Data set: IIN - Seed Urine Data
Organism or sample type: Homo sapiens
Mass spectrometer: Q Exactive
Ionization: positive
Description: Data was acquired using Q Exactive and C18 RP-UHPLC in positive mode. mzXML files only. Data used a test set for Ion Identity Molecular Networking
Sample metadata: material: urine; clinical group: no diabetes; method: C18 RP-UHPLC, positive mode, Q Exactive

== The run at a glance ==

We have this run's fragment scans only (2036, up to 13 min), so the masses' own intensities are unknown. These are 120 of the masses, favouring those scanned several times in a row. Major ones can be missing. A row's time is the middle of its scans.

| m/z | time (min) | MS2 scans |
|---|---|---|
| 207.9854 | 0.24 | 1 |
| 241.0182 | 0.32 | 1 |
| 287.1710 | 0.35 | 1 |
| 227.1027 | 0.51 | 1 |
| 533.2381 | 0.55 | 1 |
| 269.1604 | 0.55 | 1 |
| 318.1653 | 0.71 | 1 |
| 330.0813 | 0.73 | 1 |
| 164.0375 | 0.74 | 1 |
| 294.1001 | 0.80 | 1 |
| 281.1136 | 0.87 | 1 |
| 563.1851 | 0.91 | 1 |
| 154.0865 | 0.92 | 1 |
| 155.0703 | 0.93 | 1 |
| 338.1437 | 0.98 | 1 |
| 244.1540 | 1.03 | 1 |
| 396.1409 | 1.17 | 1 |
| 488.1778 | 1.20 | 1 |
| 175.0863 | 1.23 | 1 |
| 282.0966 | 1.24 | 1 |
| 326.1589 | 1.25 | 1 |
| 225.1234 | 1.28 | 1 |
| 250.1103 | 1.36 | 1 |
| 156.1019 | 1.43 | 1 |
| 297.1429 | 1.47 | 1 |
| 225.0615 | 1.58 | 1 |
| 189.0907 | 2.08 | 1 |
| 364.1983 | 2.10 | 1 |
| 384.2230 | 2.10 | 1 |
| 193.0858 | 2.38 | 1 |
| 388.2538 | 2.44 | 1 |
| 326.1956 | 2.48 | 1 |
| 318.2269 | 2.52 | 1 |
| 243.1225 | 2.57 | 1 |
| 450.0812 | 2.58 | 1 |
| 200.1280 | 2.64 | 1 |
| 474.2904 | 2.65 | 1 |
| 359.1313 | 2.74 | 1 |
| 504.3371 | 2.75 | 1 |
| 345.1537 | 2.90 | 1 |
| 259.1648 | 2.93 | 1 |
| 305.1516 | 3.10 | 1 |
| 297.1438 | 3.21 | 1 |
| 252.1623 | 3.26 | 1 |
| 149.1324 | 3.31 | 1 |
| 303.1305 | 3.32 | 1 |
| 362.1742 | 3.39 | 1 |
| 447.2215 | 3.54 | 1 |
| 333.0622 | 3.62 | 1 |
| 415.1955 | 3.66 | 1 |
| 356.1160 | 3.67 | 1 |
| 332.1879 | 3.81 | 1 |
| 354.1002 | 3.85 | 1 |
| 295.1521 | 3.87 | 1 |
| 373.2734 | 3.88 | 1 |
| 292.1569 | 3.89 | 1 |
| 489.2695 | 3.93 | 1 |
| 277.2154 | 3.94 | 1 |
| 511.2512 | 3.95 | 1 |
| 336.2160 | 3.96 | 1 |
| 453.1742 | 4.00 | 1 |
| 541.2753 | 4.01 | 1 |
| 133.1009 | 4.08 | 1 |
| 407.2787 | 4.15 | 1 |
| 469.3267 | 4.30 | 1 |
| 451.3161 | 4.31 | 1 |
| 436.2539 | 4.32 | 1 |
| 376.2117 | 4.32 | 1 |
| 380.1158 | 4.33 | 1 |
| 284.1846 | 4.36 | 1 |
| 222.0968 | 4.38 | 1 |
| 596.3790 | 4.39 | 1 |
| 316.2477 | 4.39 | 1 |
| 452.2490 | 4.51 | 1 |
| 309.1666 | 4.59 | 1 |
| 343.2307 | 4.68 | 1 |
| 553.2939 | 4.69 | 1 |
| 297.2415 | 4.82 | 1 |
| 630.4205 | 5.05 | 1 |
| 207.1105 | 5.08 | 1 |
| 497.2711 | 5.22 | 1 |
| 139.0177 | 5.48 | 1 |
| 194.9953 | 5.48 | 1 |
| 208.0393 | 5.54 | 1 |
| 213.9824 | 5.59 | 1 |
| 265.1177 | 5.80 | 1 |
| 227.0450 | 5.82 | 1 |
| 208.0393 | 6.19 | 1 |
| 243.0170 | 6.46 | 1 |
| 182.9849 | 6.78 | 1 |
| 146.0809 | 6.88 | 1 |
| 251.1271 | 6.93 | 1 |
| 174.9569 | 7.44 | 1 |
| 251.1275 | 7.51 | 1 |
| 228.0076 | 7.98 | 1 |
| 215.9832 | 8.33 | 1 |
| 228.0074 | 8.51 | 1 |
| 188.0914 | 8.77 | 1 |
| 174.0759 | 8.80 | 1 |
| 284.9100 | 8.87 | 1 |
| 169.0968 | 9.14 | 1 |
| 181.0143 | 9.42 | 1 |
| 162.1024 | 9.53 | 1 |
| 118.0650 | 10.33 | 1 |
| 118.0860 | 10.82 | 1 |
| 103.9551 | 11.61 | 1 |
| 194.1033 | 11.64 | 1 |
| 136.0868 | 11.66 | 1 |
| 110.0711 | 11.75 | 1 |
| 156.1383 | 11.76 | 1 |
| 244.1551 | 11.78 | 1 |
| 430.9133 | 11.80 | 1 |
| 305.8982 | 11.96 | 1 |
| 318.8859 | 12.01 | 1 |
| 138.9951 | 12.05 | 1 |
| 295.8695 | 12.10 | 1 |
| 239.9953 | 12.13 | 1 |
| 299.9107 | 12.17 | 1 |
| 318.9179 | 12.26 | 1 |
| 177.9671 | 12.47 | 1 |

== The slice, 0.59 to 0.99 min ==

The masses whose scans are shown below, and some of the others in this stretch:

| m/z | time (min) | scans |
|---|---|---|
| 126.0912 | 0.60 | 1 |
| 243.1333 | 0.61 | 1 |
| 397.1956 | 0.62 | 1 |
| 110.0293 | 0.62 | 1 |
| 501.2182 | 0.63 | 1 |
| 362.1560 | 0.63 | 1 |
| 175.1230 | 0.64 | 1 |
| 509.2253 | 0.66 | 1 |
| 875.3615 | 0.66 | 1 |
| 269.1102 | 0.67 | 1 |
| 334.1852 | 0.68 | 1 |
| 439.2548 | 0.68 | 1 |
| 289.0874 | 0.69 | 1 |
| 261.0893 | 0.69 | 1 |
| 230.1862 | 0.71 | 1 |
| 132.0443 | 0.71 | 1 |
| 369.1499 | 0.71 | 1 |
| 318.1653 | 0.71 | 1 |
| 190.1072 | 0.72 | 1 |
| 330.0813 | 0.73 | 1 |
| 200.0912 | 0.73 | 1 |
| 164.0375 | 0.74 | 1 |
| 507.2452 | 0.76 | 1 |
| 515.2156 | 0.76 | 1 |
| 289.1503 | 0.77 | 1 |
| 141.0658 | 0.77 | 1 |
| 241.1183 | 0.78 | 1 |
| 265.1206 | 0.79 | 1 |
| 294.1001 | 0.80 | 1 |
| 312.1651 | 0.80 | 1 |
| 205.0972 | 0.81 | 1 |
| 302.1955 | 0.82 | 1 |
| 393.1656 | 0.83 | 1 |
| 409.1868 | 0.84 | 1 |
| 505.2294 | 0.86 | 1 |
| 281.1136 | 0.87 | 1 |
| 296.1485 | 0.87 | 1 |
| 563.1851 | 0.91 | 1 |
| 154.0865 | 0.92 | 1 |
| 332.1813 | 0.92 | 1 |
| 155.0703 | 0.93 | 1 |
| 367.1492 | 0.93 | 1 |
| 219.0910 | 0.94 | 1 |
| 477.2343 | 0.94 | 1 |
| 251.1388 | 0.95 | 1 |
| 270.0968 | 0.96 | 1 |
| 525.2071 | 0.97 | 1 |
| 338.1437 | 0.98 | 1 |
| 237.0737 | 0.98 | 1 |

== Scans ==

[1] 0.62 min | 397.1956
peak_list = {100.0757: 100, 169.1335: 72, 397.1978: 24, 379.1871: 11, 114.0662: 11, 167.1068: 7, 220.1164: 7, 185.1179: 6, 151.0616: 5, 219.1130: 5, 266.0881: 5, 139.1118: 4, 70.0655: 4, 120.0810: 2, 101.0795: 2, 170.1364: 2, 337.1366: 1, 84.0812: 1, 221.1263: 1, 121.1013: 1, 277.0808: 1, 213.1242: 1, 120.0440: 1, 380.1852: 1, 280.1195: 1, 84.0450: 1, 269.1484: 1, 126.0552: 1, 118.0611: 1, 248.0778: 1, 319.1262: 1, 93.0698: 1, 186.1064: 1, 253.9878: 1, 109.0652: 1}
Fragments with one fitting formula: 169.1335 C9H17N2O+, 151.0616 C6H7N4O+, 114.0662 C4H8N3O+, 100.0757 C5H10NO+. Tentative formulas, best first: C18H26N6NaO3+, score 0.08.

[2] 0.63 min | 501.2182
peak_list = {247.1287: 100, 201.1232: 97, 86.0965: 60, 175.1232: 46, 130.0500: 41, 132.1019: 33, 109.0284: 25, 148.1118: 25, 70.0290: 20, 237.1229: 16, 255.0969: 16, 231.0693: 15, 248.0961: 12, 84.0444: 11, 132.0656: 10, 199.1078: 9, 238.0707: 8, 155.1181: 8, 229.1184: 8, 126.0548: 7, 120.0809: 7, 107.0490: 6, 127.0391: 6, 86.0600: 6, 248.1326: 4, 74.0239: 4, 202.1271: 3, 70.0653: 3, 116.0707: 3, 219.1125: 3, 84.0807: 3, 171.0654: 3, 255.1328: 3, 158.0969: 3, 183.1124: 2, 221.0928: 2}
Fragments with one fitting formula: 148.1118 C10H14N+, 132.1019 C6H14NO2+, 130.0500 C5H8NO3+, 109.0284 C6H5O2+, 86.0965 C5H12N+. Tentative formulas, best first: C21H33N4O10+, score 0.24.

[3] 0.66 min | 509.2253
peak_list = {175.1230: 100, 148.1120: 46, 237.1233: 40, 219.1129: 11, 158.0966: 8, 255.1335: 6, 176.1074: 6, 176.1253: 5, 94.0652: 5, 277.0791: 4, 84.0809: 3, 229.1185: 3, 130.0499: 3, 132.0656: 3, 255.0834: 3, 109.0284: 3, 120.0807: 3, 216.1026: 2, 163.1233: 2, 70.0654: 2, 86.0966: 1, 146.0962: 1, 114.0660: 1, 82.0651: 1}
Fragments with one fitting formula: 158.0966 C11H12N+, 148.1120 C10H14N+.

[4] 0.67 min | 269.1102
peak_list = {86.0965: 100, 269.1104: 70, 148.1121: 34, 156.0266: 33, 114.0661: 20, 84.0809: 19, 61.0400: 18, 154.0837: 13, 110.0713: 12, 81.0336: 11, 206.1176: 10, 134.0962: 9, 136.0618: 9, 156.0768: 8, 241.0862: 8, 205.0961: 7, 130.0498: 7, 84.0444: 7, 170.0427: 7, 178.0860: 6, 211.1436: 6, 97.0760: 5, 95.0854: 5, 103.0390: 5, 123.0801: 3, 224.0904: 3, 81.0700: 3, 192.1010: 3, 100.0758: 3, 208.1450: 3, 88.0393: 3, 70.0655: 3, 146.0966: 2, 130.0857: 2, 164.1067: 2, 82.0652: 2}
Ion C10H18N2NaO5+, likely [M+Na]+ of C10H18N2O5; structure open. Another ion of the same compound would help confirm this. (p = 0.89)

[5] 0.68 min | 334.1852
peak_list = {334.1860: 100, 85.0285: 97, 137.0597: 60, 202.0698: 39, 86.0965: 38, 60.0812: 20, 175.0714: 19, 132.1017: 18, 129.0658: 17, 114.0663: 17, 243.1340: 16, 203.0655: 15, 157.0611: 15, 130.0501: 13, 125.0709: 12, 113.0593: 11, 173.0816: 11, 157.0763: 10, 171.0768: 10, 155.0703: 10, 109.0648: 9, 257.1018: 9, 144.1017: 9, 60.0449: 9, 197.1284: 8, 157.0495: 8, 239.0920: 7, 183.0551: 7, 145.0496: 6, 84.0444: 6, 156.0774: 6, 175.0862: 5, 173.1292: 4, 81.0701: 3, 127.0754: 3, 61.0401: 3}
Probably CAR 8:1;O3, C15H27NO7, as [M+H]+. (p = 0.77)

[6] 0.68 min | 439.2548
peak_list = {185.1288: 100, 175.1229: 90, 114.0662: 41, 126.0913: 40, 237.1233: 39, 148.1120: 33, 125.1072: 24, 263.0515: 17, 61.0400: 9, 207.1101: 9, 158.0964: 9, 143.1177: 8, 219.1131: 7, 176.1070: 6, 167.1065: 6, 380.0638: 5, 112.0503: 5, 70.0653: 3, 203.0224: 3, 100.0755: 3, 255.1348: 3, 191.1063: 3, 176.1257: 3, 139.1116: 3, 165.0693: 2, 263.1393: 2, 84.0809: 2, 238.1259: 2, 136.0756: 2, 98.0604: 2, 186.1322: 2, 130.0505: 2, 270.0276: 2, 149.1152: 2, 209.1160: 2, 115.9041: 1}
Fragments with one fitting formula: 158.0964 C11H12N+, 148.1120 C10H14N+, 126.0913 C7H12NO+, 125.1072 C7H13N2+, 114.0662 C4H8N3O+. Tentative formulas, best first: C21H35N4O6+, score 0.31.

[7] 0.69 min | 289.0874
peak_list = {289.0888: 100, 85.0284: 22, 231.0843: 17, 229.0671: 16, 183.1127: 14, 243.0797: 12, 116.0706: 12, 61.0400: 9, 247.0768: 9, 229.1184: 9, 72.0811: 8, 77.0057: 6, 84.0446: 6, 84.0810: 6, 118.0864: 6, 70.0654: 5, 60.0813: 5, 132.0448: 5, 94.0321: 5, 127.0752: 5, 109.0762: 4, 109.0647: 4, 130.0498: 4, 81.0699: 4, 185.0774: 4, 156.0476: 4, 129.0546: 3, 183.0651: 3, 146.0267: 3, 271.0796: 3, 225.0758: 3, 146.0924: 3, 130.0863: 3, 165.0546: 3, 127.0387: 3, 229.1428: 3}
Mass differences fit C2H2O to 247.0768, C2H4O2 to 229.0671. Fragments with one fitting formula: 85.0284 C4H5O2+, 84.0810 C5H10N+, 84.0446 C4H6NO+, 72.0811 C4H10N+, 70.0654 C4H8N+.

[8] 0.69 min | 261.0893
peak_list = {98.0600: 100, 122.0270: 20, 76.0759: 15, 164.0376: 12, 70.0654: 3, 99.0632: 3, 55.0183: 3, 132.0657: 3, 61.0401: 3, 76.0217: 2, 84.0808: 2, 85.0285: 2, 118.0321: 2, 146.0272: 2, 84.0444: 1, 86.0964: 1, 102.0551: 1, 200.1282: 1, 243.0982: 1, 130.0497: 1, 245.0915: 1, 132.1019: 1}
Ion C10H17N2O4S+, likely [M+H]+ of C10H16N2O4S; structure open. (p = 0.80) Class: Carboxylic acids and derivatives.

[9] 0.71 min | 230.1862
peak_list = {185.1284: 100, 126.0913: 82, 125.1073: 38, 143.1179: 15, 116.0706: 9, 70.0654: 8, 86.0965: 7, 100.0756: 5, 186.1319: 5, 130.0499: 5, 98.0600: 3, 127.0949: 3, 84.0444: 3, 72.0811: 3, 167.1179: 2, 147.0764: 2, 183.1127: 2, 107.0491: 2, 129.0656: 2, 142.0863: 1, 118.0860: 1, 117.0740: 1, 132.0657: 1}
Mass differences fit C2H7N to 185.1284. Tentative composition C11H24N3O2+. (p = 0.81)

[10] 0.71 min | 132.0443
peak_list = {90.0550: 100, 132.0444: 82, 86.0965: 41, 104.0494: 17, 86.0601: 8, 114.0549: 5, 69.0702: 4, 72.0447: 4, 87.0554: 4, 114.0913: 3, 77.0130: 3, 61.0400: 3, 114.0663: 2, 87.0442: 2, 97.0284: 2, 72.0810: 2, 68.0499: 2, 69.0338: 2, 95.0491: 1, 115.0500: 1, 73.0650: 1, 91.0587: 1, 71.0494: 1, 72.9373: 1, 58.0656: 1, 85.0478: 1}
Mass differences fit CO to 104.0494. Composition C8H6NO+; not identified further. Another ion of the same compound would help confirm this.

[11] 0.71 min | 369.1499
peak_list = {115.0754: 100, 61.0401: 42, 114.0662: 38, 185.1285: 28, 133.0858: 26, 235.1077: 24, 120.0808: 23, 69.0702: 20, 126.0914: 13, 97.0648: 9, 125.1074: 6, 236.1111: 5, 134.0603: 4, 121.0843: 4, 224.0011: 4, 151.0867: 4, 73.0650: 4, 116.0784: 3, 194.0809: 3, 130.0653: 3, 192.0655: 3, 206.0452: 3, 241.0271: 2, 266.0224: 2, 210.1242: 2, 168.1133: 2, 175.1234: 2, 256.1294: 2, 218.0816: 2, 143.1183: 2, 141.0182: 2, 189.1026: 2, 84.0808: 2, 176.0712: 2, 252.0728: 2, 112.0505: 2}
Fragments with one fitting formula: 133.0858 C6H13O3+, 120.0808 C8H10N+, 115.0754 C6H11O2+, 114.0662 C4H8N3O+, 69.0702 C5H9+.

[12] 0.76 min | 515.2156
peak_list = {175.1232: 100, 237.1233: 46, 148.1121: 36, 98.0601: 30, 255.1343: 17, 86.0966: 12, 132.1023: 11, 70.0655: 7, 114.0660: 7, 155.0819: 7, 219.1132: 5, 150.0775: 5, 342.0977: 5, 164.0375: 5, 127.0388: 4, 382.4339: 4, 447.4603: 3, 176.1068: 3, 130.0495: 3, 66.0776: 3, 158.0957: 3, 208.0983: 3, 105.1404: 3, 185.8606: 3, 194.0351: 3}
Fragments with one fitting formula: 148.1121 C10H14N+, 132.1023 C6H14NO2+, 98.0601 C5H8NO+, 86.0966 C5H12N+, 70.0655 C4H8N+.

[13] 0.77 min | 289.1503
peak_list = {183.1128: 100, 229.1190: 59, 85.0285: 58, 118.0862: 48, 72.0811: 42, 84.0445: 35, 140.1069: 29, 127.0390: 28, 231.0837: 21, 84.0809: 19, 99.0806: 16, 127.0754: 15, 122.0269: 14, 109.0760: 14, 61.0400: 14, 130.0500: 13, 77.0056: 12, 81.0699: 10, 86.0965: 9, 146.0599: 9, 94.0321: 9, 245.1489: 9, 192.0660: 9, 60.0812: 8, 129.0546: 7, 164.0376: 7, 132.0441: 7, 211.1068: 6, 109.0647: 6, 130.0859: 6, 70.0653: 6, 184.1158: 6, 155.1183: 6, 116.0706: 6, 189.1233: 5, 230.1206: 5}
Tentative composition C11H21N4O5+. (p = 0.59) Class: Carboxylic acids and derivatives.

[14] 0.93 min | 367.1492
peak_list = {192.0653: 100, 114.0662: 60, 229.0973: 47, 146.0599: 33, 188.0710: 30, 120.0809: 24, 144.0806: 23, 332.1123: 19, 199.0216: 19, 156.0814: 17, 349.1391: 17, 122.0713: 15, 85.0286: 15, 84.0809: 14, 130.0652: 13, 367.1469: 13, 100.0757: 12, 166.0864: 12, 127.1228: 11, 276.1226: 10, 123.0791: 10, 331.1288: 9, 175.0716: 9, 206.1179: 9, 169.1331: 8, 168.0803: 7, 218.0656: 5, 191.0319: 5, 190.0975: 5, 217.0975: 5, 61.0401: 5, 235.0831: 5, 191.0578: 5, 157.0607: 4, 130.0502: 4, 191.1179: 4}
Mass differences fit H2O to 349.1391, H2O + NH3 to 332.1123. Ion C17H23N2O7+, likely [M+H]+ of C17H22N2O7; structure open. (p = 0.80)

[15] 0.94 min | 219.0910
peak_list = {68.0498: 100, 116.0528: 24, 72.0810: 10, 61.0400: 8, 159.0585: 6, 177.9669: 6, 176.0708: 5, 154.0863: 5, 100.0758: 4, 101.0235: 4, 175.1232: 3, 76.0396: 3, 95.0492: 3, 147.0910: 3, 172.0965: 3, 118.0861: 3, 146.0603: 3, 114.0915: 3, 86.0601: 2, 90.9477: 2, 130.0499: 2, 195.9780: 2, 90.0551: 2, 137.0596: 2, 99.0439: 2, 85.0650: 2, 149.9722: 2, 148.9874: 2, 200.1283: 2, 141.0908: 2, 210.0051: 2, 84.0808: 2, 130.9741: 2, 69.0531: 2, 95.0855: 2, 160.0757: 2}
Fragments with one fitting formula: 72.0810 C4H10N+, 68.0498 C4H6N+. Tentative formulas, best first: C7H15N4O2S+, score 0.24; C15H11N2+, score 0.12.

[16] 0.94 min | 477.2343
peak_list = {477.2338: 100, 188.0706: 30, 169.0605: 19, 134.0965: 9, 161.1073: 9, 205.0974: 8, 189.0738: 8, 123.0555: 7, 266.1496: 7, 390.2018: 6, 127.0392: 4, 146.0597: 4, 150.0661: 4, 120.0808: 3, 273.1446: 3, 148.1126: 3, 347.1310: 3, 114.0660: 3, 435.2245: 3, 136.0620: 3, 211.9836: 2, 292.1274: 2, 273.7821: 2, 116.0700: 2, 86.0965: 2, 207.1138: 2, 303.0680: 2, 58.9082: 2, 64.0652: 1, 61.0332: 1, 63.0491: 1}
Fragments with one fitting formula: 169.0605 C7H9N2O3+, 161.1073 C10H13N2+, 134.0965 C9H12N+, 127.0392 C6H7O3+, 123.0555 C6H7N2O+. Tentative formulas, best first: C23H33N4O7+, score 0.18.

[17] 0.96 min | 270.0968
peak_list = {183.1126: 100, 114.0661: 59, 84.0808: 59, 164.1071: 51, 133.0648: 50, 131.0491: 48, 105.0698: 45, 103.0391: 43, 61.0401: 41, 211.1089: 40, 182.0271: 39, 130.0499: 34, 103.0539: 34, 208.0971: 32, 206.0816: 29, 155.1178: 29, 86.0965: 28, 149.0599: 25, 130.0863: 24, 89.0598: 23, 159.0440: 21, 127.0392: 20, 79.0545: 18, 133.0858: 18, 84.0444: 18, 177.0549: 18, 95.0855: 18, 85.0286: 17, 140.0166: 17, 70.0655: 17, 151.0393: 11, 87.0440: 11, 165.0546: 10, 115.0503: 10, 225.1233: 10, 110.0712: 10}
Mass differences fit CH2O2 + H2O to 206.0816. Fragments with one fitting formula: 164.1071 C10H14NO+, 114.0661 C4H8N3O+, 105.0698 C8H9+, 103.0391 C4H7O3+, 84.0808 C5H10N+.

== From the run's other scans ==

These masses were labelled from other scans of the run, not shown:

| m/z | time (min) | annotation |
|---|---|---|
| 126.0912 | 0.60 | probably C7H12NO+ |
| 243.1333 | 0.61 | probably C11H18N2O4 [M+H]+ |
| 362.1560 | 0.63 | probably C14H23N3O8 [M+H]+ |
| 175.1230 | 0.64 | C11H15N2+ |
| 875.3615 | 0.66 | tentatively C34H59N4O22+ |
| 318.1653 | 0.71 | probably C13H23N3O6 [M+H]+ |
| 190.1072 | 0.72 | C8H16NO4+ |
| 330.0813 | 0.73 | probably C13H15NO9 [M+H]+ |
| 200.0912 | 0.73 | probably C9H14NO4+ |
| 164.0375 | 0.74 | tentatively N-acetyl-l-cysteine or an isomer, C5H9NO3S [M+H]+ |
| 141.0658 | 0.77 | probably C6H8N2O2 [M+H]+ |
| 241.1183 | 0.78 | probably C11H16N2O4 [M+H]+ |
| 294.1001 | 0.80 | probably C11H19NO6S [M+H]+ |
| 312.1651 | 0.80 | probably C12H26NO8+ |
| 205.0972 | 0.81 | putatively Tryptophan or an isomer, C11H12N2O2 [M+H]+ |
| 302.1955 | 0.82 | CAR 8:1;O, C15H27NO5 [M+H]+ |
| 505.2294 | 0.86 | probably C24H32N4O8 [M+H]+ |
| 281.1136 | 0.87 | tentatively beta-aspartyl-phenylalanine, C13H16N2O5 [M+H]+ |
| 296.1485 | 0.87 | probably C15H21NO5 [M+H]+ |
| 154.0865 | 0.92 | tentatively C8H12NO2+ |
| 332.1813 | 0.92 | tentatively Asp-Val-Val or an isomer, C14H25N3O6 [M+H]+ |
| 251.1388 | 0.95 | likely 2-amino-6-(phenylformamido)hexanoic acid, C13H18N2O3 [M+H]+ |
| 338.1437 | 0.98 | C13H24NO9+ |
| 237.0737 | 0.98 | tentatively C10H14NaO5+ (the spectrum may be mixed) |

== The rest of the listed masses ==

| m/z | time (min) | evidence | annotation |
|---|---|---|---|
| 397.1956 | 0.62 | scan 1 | no label |
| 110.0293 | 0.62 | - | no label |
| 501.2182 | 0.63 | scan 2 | no label |
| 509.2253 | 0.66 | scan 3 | no label |
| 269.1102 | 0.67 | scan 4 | probably C10H18N2O5 [M+Na]+ |
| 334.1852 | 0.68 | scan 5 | likely CAR 8:1;O3, C15H27NO7 [M+H]+ |
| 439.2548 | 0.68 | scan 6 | no label |
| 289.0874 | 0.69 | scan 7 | no label |
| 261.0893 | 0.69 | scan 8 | probably C10H16N2O4S [M+H]+ |
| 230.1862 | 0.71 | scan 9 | tentatively C11H24N3O2+ |
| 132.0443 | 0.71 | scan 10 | probably C8H6NO+ |
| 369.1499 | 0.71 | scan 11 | no label |
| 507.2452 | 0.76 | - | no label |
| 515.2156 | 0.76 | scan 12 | no label |
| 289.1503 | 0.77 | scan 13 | tentatively C11H21N4O5+ |
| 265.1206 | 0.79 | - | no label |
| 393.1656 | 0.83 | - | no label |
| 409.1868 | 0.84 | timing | probably [2M+H]+ of the molecule that gives 205.0972 (putatively Tryptophan or an isomer) |
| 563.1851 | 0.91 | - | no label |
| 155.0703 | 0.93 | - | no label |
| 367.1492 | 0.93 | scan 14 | probably C17H22N2O7 [M+H]+ |
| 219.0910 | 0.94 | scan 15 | no label |
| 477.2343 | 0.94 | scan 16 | no label |
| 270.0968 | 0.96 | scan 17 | no label |
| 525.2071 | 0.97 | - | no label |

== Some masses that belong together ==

- At 0.81 min, 2 masses probably come from one molecule, putatively Tryptophan or an isomer (C11H12N2O2): 205.0972 [M+H]+ and 409.1868 [2M+H]+.